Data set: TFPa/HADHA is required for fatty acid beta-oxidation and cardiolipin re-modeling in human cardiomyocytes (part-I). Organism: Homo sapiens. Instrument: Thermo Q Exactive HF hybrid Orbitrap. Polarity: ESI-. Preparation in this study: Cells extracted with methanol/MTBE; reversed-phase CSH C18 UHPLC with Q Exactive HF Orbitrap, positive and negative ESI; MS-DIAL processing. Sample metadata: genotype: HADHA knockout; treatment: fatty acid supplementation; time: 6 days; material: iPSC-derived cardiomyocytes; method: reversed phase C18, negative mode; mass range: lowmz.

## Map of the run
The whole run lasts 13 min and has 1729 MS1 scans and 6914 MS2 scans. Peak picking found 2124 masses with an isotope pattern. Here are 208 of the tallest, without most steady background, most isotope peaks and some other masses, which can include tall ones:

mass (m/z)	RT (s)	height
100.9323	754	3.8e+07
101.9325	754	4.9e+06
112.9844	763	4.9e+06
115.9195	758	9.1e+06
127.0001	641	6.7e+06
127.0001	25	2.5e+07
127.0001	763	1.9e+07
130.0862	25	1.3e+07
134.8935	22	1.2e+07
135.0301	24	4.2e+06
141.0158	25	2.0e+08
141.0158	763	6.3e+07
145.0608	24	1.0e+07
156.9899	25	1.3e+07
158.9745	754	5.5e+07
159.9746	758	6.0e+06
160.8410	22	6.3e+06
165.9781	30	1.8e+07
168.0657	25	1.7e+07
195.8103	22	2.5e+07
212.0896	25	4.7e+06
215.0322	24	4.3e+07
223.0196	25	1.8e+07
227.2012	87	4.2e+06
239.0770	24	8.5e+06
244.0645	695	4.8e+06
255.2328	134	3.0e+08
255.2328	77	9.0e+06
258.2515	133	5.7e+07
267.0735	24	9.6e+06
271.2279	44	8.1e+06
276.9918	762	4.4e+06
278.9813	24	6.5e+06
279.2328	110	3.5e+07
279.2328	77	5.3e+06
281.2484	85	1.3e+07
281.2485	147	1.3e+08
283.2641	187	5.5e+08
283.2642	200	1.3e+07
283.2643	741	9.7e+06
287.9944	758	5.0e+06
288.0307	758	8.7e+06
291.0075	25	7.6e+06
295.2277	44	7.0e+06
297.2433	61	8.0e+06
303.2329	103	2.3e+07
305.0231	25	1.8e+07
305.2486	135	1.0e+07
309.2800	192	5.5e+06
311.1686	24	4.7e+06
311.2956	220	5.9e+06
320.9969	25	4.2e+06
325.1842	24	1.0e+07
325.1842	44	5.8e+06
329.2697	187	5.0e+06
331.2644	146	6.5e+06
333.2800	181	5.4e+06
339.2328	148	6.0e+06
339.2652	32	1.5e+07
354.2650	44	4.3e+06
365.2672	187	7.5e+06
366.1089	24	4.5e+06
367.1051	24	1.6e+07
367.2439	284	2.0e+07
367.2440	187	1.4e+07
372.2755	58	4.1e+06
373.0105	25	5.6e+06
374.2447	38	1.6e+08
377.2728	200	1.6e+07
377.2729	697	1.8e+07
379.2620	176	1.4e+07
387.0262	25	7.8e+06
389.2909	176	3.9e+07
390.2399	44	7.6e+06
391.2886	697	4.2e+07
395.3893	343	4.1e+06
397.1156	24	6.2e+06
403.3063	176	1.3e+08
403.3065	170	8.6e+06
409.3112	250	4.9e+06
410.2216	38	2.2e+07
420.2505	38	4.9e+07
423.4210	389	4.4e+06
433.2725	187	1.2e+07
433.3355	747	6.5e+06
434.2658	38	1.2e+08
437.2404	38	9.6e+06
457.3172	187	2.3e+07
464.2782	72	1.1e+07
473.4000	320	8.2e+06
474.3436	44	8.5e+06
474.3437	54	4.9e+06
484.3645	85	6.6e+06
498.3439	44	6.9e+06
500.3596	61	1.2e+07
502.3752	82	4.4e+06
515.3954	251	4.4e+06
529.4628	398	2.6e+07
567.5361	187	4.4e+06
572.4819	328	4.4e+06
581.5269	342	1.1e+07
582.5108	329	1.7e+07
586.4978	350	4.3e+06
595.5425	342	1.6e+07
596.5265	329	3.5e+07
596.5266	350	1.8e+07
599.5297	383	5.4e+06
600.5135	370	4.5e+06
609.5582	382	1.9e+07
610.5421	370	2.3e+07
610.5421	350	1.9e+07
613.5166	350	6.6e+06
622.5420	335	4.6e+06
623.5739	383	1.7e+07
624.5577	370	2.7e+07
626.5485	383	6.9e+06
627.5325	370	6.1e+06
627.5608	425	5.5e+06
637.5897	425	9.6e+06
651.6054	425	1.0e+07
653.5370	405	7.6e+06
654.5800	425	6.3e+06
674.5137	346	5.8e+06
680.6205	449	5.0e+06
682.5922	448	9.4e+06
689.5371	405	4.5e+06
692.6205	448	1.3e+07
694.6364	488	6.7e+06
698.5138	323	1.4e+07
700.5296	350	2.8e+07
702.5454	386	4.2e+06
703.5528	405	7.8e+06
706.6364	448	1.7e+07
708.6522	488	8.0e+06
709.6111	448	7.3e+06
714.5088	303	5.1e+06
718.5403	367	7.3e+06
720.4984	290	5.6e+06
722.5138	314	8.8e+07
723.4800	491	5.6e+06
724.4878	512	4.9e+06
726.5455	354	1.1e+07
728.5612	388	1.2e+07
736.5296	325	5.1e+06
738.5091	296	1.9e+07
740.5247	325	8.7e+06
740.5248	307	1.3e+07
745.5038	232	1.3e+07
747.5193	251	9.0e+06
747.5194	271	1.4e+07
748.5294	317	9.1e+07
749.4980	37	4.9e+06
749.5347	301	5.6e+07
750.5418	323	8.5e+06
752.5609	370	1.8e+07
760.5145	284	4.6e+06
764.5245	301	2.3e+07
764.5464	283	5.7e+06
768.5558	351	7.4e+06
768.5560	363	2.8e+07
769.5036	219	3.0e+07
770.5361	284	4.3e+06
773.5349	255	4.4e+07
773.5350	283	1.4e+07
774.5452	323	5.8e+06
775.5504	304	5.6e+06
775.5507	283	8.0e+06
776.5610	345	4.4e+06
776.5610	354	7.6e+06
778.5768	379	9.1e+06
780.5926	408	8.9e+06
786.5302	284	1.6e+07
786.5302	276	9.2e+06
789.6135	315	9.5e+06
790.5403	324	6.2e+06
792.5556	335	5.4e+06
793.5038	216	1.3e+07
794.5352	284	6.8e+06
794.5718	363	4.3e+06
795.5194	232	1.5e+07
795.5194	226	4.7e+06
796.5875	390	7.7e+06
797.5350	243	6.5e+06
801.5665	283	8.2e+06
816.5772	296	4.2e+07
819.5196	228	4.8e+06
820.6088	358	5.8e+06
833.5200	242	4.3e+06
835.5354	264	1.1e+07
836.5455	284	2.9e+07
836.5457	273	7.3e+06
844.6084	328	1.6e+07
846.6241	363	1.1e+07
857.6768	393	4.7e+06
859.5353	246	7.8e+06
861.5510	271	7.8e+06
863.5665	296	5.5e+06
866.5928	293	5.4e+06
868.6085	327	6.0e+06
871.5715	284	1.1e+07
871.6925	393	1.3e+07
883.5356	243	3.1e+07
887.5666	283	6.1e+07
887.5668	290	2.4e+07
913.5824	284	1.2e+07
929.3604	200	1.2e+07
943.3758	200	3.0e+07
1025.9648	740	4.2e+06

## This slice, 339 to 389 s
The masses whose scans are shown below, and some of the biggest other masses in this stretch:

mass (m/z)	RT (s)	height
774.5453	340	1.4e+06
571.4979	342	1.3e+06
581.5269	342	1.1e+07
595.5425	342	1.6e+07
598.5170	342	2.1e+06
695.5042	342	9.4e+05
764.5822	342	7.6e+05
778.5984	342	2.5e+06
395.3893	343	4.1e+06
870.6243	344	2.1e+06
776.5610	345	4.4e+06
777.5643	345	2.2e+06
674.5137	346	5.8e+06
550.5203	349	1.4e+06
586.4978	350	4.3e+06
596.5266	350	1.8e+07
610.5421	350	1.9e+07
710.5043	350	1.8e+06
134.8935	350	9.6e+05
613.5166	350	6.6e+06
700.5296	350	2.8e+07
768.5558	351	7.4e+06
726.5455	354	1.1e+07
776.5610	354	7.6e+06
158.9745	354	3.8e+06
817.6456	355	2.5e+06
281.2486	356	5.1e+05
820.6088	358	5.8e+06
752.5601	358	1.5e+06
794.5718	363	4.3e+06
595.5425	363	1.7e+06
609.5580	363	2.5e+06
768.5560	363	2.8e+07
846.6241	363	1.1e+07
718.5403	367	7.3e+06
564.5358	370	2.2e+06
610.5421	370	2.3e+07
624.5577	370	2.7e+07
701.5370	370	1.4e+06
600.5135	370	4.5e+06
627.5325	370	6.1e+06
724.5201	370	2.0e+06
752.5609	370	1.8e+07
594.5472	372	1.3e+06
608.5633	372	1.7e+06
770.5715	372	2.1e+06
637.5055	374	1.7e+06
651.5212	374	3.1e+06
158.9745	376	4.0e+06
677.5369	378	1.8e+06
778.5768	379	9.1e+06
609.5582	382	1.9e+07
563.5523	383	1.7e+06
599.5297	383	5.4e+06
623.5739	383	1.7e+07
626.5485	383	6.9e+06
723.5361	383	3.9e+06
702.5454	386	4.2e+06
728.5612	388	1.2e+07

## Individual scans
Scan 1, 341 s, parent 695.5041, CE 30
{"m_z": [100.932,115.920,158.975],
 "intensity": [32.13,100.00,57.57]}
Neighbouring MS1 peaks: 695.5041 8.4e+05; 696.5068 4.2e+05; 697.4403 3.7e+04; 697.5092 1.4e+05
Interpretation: Reads as inorganic or metal-containing ion.

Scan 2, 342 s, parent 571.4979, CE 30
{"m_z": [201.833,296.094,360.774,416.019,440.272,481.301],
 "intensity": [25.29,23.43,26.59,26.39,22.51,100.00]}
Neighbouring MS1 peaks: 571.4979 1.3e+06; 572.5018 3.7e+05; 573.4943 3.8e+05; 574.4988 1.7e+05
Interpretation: Ion formula probably C34H68ClN2O2-. This ion alone may not settle the call. Much of the strong signal is not assigned to this ion.

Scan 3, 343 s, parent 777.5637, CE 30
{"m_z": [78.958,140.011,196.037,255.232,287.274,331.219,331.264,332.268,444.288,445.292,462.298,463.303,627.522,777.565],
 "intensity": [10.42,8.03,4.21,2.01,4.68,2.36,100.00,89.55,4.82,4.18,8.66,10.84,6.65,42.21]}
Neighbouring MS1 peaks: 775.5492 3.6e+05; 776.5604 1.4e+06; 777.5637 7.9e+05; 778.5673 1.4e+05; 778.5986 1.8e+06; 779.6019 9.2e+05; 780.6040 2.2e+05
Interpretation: Ion formula C45H79NO7P-; adduct and structure open. What was isolated is the M+1 isotope of that ion.

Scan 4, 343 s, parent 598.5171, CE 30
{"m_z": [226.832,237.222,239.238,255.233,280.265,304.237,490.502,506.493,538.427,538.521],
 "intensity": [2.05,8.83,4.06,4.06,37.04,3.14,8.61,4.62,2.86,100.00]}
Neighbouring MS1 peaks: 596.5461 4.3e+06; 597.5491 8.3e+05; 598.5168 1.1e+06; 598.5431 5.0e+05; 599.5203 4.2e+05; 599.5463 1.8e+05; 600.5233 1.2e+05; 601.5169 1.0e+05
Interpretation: Elutes with scan 2, and the two masses fit one molecule, C34H68N2O2, as [M+Cl]- there and [M+NO3]- here. Without that clue: Formula candidates: C34H68N3O5-, score 0.27.

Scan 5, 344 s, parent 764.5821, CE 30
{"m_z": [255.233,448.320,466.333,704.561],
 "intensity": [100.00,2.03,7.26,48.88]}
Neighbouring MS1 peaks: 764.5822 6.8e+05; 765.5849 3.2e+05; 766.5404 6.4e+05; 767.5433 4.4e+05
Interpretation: C41H83NO9P-; most likely C40H82NO7P as [M+HCOO]-. No structure assigned. Class: Glycerophospholipids.
Peak assignments: 255.233 = C16H31O2-; 704.561 = C39H79NO7P- (loss of C2H4O2)

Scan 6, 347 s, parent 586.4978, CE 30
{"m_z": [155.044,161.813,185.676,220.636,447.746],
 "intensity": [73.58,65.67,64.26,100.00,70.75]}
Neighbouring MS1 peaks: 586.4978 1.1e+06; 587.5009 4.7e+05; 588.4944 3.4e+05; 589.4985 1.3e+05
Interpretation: Ion formula C35H69ClNO3-; adduct and structure open. This ion alone may not settle the call. Much of the strong signal is not assigned to this ion.

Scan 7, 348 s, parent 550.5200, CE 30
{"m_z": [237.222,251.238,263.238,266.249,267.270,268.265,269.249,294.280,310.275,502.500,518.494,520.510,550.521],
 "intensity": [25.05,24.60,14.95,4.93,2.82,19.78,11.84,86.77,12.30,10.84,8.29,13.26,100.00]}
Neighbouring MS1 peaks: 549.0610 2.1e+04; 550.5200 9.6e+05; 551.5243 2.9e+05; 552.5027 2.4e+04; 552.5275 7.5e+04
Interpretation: Comes out with scan 6, and the two masses fit one molecule, C35H69NO3, as [M+Cl]- there and [M-H]- here. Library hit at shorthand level: Cer 35:1;O2 | C35H69NO3 | [M-H]-. Only the total of carbons and double bonds is known. Belongs to ceramide.
Peak assignments: 237.222 = C16H29O-; 251.238 = C17H31O-; 263.238 = C18H31O-; 268.265 = C17H34NO-; 269.249 = C17H33O2-; 294.280 = C19H36NO-; 310.275 = C19H36NO2-; 502.500 = C34H64NO- (loss of CH4O2); 518.494 = C34H64NO2- (loss of CH4O); 520.510 = C34H66NO2- (loss of CH2O); 550.521 = C35H68NO3- precursor

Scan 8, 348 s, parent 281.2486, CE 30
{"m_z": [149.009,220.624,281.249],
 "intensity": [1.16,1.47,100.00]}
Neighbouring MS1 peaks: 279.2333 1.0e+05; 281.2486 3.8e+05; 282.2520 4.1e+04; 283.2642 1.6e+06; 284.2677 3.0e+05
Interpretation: Ion formula C18H33O2-; adduct and structure open. May be an in-source fragment.

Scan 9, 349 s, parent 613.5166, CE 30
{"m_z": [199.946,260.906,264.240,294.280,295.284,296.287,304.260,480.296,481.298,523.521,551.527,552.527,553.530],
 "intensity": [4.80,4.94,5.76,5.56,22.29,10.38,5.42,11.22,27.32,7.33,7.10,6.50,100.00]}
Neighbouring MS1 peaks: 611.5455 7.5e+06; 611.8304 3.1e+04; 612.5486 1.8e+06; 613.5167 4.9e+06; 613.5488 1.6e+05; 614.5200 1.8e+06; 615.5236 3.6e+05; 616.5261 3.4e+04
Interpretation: Elutes with scan 7, and together they fit one molecule, C35H69NO3, as [M-H]- there and [M+NO3]- here. Without that clue: Formula candidates: C35H69N2O6-, score 0.34.

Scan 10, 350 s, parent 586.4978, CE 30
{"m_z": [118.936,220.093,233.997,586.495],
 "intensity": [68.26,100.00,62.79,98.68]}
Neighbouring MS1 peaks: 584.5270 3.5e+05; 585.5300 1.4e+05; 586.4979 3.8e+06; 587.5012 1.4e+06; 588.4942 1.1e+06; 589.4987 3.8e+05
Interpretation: Elutes with scan 7, and together they fit one molecule, C35H69NO3, as [M-H]- there and [M+Cl]- here. So this ion is probably C35H69ClNO3-.

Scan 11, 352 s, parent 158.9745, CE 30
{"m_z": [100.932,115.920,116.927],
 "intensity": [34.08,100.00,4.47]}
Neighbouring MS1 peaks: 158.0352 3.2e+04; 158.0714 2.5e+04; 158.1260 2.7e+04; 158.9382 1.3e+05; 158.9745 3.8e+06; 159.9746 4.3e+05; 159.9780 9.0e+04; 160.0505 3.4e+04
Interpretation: Reads as inorganic or metal-containing ion.

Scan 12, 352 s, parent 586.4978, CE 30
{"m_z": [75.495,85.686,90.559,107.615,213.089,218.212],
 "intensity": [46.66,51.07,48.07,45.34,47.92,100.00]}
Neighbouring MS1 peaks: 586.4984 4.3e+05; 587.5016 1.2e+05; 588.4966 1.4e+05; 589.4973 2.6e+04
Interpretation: Comes out with scan 7, and the two masses fit one molecule, C35H69NO3, as [M-H]- there and [M+Cl]- here. So this ion is probably C35H69ClNO3-.

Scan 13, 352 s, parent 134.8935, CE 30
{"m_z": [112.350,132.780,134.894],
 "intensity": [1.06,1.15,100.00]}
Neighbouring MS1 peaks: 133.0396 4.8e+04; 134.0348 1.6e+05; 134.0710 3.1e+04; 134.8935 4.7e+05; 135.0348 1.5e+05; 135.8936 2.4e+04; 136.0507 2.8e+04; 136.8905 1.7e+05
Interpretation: Reads as inorganic or metal-containing ion. This scan alone may not settle the call.

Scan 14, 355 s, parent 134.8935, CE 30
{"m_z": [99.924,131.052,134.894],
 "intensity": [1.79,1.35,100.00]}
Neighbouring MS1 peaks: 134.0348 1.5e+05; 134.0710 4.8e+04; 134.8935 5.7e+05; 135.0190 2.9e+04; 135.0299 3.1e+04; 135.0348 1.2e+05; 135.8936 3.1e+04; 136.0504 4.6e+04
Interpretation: Reads as inorganic or metal-containing ion. This scan alone may not settle the call.

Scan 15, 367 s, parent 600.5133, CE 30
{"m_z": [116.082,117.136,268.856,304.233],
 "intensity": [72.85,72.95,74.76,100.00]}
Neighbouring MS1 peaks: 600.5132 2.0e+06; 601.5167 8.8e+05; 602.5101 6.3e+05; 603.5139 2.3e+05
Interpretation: Ion formula C36H71ClNO3-; adduct and structure open. This ion alone may not settle the call. Much of the strong signal is not assigned to this ion.

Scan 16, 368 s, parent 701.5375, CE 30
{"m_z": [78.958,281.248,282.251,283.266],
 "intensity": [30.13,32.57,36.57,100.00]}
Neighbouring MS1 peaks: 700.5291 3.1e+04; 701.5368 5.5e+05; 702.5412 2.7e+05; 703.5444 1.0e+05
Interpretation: Ion formula probably C43H73O7-. This scan alone may not settle the call.

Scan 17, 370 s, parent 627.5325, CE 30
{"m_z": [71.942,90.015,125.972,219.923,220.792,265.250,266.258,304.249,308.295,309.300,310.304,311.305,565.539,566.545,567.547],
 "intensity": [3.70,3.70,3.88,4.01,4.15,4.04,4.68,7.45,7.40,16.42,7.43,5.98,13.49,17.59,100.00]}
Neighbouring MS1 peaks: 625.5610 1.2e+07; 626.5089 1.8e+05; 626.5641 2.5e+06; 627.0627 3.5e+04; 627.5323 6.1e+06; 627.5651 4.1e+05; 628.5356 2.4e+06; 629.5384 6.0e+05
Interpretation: Elutes with scan 15, and the two masses fit one molecule, C36H71NO3, as [M+Cl]- there and [M+NO3]- here. Without that clue: Reads as inorganic or metal-containing ion.

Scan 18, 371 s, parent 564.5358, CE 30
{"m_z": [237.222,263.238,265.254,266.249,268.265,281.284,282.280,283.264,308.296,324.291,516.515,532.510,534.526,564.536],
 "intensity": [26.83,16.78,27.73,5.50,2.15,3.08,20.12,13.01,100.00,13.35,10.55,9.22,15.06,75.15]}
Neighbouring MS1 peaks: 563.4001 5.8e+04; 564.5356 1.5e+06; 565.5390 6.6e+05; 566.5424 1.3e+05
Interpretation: Elutes with scan 15, and together they fit one molecule, C36H71NO3, as [M+Cl]- there and [M-H]- here. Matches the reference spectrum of Cer 36:1;O2: C36H71NO3, ion [M-H]-. (ceramide).
Peak assignments: 237.222 = C16H29O-; 263.238 = C18H31O-; 265.254 = C18H33O-; 282.280 = C18H36NO-; 283.264 = C18H35O2-; 308.296 = C20H38NO-; 324.291 = C20H38NO2-; 532.510 = C35H66NO2- (loss of CH4O); 534.526 = C35H68NO2- (loss of CH2O); 564.536 = C36H70NO3- precursor

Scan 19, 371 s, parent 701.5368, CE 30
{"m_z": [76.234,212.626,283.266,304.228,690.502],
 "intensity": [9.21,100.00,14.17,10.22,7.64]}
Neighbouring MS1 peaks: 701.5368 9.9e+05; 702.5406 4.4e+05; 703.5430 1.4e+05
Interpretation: Ion formula probably C43H73O7-. This scan alone may not settle the call. Much of the strong signal is not assigned to this ion.

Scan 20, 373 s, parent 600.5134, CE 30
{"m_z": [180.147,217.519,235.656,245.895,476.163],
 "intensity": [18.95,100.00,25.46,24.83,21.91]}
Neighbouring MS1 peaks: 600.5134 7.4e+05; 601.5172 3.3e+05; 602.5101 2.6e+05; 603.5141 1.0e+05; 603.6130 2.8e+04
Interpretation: Comes out with scan 18, and together they fit one molecule, C36H71NO3, as [M-H]- there and [M+Cl]- here. The ion is then C36H71ClNO3-.

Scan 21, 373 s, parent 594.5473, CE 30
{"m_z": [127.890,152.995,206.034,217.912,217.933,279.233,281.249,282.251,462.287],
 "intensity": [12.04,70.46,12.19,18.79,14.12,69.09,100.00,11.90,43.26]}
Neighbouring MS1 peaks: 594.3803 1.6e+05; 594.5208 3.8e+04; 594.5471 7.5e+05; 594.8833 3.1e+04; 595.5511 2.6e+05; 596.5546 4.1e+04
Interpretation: A weak lead: Cer 37:1;O3, C37H73NO4, [M-H]-.

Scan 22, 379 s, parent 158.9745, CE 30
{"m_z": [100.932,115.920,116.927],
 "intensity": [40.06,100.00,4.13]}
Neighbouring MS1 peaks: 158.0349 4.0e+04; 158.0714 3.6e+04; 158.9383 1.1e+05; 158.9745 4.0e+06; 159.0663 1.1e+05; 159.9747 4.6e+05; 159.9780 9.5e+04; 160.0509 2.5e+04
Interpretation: Reads as inorganic or metal-containing ion.

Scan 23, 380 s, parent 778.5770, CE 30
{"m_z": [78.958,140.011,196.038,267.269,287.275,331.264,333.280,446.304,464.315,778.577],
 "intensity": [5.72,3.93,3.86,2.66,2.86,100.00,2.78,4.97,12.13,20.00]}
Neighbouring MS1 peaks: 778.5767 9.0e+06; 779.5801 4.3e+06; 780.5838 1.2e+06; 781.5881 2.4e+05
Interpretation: A weak lead: PE O-40:5, C45H82NO7P, [M-H]-.
Peak assignments: 331.264 = C22H35O2-; 446.304 = C23H45NO5P-; 464.315 = C23H47NO6P-; 778.577 = C45H81NO7P- precursor

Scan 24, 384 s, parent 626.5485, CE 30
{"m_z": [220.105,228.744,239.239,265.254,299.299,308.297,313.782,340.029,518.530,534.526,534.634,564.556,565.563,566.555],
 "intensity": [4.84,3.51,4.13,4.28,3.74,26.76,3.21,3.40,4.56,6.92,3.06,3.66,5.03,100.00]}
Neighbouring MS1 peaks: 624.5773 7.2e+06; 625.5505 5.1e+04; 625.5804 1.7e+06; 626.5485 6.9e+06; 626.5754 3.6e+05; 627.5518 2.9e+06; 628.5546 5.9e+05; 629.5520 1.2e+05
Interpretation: Reads as inorganic or metal-containing ion.

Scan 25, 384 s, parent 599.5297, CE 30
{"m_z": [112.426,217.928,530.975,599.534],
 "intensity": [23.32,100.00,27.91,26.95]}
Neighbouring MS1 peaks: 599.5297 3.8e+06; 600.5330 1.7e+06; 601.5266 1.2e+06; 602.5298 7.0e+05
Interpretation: Ion formula C36H72ClN2O2-; adduct and structure open. This ion alone may not settle the call. Much of the strong signal is not assigned to this ion.

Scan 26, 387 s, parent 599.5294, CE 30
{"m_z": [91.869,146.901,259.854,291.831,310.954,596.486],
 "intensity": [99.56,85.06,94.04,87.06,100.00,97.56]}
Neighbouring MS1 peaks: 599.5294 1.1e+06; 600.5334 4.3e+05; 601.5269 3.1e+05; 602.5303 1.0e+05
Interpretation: Reads as inorganic or metal-containing ion.

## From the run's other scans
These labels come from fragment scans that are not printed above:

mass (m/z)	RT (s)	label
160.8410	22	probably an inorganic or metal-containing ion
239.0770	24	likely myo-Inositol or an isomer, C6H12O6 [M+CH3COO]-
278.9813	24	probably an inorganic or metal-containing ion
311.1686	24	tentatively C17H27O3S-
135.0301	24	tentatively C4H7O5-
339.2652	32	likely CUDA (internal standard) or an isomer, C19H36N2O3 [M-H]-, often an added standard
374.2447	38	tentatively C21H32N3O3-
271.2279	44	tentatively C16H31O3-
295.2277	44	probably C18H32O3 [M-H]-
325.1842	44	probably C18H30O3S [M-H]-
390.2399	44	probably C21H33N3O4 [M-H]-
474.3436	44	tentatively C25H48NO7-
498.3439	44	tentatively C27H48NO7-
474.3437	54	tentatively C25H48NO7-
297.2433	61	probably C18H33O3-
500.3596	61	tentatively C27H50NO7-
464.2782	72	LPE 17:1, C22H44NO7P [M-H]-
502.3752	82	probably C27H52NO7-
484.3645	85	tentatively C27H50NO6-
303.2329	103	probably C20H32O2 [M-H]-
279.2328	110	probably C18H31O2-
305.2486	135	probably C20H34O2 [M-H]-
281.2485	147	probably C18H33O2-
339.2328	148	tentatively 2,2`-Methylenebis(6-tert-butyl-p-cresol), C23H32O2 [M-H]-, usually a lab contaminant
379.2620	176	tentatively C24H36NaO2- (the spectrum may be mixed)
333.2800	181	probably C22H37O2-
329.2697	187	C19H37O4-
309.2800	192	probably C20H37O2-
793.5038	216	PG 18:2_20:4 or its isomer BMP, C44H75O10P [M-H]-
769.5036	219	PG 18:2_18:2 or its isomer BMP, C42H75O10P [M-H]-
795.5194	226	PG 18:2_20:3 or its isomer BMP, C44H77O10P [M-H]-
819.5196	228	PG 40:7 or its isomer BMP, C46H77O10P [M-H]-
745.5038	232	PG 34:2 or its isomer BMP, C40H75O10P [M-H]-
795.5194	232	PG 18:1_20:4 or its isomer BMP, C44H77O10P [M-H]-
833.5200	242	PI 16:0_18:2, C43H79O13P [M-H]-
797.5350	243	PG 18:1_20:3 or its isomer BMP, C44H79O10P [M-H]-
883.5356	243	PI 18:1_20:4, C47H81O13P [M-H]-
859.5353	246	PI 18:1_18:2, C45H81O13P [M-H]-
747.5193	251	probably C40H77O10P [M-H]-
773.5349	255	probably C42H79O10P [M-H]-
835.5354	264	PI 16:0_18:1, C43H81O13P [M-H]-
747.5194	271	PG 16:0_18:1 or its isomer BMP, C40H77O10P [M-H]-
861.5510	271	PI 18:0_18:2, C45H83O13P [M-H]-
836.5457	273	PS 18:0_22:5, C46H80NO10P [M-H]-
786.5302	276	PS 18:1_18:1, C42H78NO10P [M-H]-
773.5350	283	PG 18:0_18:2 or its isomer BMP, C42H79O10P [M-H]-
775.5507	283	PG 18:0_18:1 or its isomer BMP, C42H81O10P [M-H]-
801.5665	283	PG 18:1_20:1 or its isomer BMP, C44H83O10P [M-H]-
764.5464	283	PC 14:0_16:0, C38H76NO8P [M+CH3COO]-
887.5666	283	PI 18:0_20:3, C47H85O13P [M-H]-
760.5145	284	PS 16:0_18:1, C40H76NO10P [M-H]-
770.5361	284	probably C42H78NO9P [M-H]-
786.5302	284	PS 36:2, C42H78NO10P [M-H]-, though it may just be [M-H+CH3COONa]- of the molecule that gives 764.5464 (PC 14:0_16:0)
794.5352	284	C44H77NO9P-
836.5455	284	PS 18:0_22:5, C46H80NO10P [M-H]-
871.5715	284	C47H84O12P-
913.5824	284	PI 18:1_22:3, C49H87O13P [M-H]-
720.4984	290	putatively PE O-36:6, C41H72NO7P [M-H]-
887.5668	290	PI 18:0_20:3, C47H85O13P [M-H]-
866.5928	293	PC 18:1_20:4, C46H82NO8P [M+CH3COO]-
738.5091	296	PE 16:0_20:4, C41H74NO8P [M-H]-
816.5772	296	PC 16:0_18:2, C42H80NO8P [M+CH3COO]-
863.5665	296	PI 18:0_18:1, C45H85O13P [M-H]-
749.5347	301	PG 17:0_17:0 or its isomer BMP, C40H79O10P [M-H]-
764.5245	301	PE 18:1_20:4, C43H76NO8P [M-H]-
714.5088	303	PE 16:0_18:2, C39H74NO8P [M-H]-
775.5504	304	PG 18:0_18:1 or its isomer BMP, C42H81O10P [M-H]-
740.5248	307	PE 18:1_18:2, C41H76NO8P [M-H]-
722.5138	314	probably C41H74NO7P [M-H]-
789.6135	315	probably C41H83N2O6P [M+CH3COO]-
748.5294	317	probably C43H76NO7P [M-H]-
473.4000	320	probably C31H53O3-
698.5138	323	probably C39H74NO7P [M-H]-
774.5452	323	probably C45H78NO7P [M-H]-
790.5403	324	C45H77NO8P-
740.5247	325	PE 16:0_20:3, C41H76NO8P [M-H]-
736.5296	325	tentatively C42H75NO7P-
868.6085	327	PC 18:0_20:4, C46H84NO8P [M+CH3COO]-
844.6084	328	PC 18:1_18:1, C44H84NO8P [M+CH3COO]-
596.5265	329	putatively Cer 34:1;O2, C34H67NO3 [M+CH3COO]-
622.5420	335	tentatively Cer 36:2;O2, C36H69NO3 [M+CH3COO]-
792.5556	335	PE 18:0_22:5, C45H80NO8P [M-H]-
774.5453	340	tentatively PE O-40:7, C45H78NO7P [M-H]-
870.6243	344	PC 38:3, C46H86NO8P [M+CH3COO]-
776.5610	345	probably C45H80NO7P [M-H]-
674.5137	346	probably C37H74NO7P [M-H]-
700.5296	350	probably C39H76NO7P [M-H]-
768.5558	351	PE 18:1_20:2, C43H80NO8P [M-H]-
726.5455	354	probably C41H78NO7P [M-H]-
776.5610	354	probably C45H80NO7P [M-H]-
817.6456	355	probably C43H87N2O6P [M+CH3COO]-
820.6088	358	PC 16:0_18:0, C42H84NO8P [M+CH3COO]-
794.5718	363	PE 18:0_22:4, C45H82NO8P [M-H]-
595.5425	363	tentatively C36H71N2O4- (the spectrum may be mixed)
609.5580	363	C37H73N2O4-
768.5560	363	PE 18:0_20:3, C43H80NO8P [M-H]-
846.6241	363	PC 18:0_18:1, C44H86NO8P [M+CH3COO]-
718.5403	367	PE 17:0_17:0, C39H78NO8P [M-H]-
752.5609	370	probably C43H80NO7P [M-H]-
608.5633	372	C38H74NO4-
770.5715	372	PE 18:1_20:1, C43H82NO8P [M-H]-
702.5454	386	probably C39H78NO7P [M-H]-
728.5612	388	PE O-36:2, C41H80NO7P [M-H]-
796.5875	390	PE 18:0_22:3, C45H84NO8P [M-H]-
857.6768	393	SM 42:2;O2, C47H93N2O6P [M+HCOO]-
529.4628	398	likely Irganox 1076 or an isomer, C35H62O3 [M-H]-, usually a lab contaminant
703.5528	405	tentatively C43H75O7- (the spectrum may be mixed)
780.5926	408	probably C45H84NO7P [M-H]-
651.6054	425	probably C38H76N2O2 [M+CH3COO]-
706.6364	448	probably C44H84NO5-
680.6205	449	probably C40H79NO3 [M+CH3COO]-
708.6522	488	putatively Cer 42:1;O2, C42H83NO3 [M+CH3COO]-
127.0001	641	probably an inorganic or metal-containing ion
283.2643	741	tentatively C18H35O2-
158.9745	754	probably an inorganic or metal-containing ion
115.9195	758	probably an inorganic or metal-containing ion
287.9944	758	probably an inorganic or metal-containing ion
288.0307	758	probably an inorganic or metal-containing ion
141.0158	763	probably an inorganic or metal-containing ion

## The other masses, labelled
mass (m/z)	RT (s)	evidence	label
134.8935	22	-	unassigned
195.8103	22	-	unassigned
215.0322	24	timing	probably [M+Cl]- of the molecule that gives 239.0770 (likely myo-Inositol or an isomer)
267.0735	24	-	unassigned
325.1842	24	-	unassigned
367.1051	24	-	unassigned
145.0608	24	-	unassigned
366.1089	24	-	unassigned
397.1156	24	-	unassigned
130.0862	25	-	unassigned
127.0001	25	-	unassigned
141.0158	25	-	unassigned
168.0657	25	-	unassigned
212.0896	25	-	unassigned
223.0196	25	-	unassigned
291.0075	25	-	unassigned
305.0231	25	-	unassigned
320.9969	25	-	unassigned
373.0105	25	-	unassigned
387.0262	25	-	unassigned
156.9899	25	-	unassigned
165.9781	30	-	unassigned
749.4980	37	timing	probably [2M-H]- of the molecule that gives 374.2447 (tentatively C21H33N3O3)
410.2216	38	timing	probably [M+Cl]- of the molecule that gives 374.2447 (tentatively C21H33N3O3)
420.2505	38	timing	probably [M+HCOO]- of the molecule that gives 374.2447 (tentatively C21H33N3O3)
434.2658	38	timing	probably [M+CH3COO]- of the molecule that gives 374.2447 (tentatively C21H33N3O3)
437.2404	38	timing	probably [M+NO3]- of the molecule that gives 374.2447 (tentatively C21H33N3O3)
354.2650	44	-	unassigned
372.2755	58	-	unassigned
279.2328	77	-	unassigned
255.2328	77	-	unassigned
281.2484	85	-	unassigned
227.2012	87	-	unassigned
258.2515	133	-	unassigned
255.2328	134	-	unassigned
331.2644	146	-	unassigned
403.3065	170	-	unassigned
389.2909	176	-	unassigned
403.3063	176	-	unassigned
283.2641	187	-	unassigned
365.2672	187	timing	probably [M-H+CH3COONa]- of the molecule that gives 329.2697 (C18H36O2)
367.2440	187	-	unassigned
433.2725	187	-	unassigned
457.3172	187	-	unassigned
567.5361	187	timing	probably [2M-H]- of the molecule that gives 329.2697 (C18H36O2)
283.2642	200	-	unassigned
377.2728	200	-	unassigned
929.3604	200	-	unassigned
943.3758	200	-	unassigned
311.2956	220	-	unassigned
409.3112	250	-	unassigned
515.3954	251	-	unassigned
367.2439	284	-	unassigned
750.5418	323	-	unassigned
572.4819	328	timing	probably [M+Cl]- of the molecule that gives 596.5265 (putatively Cer 34:1;O2)
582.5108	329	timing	probably [M+HCOO]- of the molecule that gives 596.5265 (putatively Cer 34:1;O2)
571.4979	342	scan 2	tentatively C34H68ClN2O2- (the spectrum may be mixed), which with 581.5269, 595.5425 and 598.5170 fits [M+Cl]- of C34H68N2O2
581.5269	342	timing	probably [M+HCOO]- of the molecule that gives 571.4979 (tentatively C34H68N2O2)
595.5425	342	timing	probably [M+CH3COO]- of the molecule that gives 571.4979 (tentatively C34H68N2O2)
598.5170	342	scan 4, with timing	probably [M+NO3]- of the molecule that gives 571.4979 (tentatively C34H68N2O2)
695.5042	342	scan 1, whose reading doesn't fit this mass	unassigned
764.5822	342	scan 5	probably C40H82NO7P [M+HCOO]-
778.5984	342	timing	probably [M+CH3COO]- of the molecule that gives 764.5822 (C40H82NO7P)
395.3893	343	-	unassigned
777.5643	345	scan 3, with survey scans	probably an isotope peak of 776.5610
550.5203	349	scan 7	putatively Cer 35:1;O2, C35H69NO3 [M-H]-
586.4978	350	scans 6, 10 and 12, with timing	probably [M+Cl]- of the molecule that gives 550.5203 (putatively Cer 35:1;O2)
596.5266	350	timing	probably [M+HCOO]- of the molecule that gives 550.5203 (putatively Cer 35:1;O2)
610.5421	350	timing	probably [M+CH3COO]- of the molecule that gives 550.5203 (putatively Cer 35:1;O2)
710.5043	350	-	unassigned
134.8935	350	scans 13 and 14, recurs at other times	probably an inorganic or metal-containing ion (perhaps background, or a peak's tail)
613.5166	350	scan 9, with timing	probably [M+NO3]- of the molecule that gives 550.5203 (putatively Cer 35:1;O2)
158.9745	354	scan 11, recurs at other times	probably an inorganic or metal-containing ion (perhaps background, or a peak's tail)
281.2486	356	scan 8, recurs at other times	probably C18H33O2- (perhaps background, or a peak's tail)
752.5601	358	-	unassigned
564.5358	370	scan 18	putatively Cer 36:1;O2, C36H71NO3 [M-H]-
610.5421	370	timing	probably [M+HCOO]- of the molecule that gives 564.5358 (putatively Cer 36:1;O2)
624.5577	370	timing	probably [M+CH3COO]- of the molecule that gives 564.5358 (putatively Cer 36:1;O2)
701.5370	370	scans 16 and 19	tentatively C43H73O7-
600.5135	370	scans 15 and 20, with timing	probably [M+Cl]- of the molecule that gives 564.5358 (putatively Cer 36:1;O2)
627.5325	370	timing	probably [M+NO3]- of the molecule that gives 564.5358 (putatively Cer 36:1;O2)
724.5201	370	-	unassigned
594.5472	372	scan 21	tentatively Cer 37:1;O3, C37H73NO4 [M-H]-
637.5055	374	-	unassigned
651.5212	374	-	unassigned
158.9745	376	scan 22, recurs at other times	probably an inorganic or metal-containing ion (perhaps background, or a peak's tail)
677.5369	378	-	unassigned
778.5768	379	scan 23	tentatively PE O-40:5, C45H82NO7P [M-H]-
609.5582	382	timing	probably [M+HCOO]- of the molecule that gives 599.5297 (C36H72N2O2)
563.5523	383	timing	probably [M-H]- of the molecule that gives 599.5297 (C36H72N2O2)
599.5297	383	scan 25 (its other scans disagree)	probably C36H72ClN2O2- (the spectrum may be mixed), which with 563.5523, 609.5582, 623.5739 and 626.5485 fits [M+Cl]- of C36H72N2O2
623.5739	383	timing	probably [M+CH3COO]- of the molecule that gives 599.5297 (C36H72N2O2)
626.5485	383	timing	probably [M+NO3]- of the molecule that gives 599.5297 (C36H72N2O2)
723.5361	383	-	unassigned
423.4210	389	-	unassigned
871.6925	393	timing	probably [M+CH3COO]- of the molecule that gives 857.6768 (SM 42:2;O2)
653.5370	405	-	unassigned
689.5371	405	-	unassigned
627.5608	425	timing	probably [M+Cl]- of the molecule that gives 651.6054 (C38H76N2O2)
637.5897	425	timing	probably [M+HCOO]- of the molecule that gives 651.6054 (C38H76N2O2)
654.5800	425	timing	probably [M+NO3]- of the molecule that gives 651.6054 (C38H76N2O2)
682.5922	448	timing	probably [M+Cl]- of the molecule that gives 706.6364 (C42H81NO3)
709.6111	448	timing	probably [M+NO3]- of the molecule that gives 706.6364 (C42H81NO3)
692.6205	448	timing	probably [M+HCOO]- of the molecule that gives 706.6364 (C42H81NO3)
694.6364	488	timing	probably [M+HCOO]- of the molecule that gives 708.6522 (putatively Cer 42:1;O2)
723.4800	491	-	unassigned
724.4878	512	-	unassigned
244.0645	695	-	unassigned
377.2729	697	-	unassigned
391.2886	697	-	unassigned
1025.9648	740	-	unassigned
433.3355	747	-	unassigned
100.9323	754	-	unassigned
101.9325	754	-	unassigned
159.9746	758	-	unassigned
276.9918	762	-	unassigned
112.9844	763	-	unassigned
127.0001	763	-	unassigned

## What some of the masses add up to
- At 24 s, 2 masses probably come from one molecule, likely myo-Inositol or an isomer (C6H12O6): 239.0770 [M+CH3COO]- and 215.0322 [M+Cl]-.
- At 38 s, 6 masses probably come from one molecule, C21H33N3O3: 374.2447 [M-H]-, 420.2505 [M+HCOO]-, 434.2658 [M+CH3COO]-, 410.2216 [M+Cl]-, 437.2404 [M+NO3]- and 749.4980 [2M-H]-.
- At 187 s, 3 masses probably come from one molecule, C18H36O2: 329.2697 [M+HCOO]-, 365.2672 [M-H+CH3COONa]- and 567.5361 [2M-H]-.
- At 329 s, 3 masses probably come from one molecule, putatively Cer 34:1;O2 (C34H67NO3): 596.5265 [M+CH3COO]-, 582.5108 [M+HCOO]- and 572.4819 [M+Cl]-.
- At 342 s, 2 masses probably come from one molecule, C40H82NO7P: 764.5822 [M+HCOO]- and 778.5984 [M+CH3COO]-.
- At 342 s, 4 masses probably come from one molecule, C34H68N2O2: 571.4979 [M+Cl]-, 581.5269 [M+HCOO]-, 595.5425 [M+CH3COO]- and 598.5170 [M+NO3]-.
- At 349 s, 5 masses probably come from one molecule, putatively Cer 35:1;O2 (C35H69NO3): 550.5203 [M-H]-, 596.5266 [M+HCOO]-, 610.5421 [M+CH3COO]-, 586.4978 [M+Cl]- and 613.5166 [M+NO3]-.
- At 370 s, 5 masses probably come from one molecule, putatively Cer 36:1;O2 (C36H71NO3): 564.5358 [M-H]-, 610.5421 [M+HCOO]-, 624.5577 [M+CH3COO]-, 600.5135 [M+Cl]- and 627.5325 [M+NO3]-.
- At 383 s, 5 masses probably come from one molecule, C36H72N2O2: 599.5297 [M+Cl]-, 563.5523 [M-H]-, 609.5582 [M+HCOO]-, 623.5739 [M+CH3COO]- and 626.5485 [M+NO3]-.
- At 393 s, 2 masses probably come from one molecule, SM 42:2;O2 (C47H93N2O6P): 857.6768 [M+HCOO]- and 871.6925 [M+CH3COO]-.
- At 425 s, 4 masses probably come from one molecule, C38H76N2O2: 651.6054 [M+CH3COO]-, 637.5897 [M+HCOO]-, 627.5608 [M+Cl]- and 654.5800 [M+NO3]-.
- At 448 s, 4 masses probably come from one molecule, C42H81NO3: 706.6364 [M+CH3COO]-, 692.6205 [M+HCOO]-, 682.5922 [M+Cl]- and 709.6111 [M+NO3]-.
- At 488 s, 2 masses probably come from one molecule, putatively Cer 42:1;O2 (C42H83NO3): 708.6522 [M+CH3COO]- and 694.6364 [M+HCOO]-.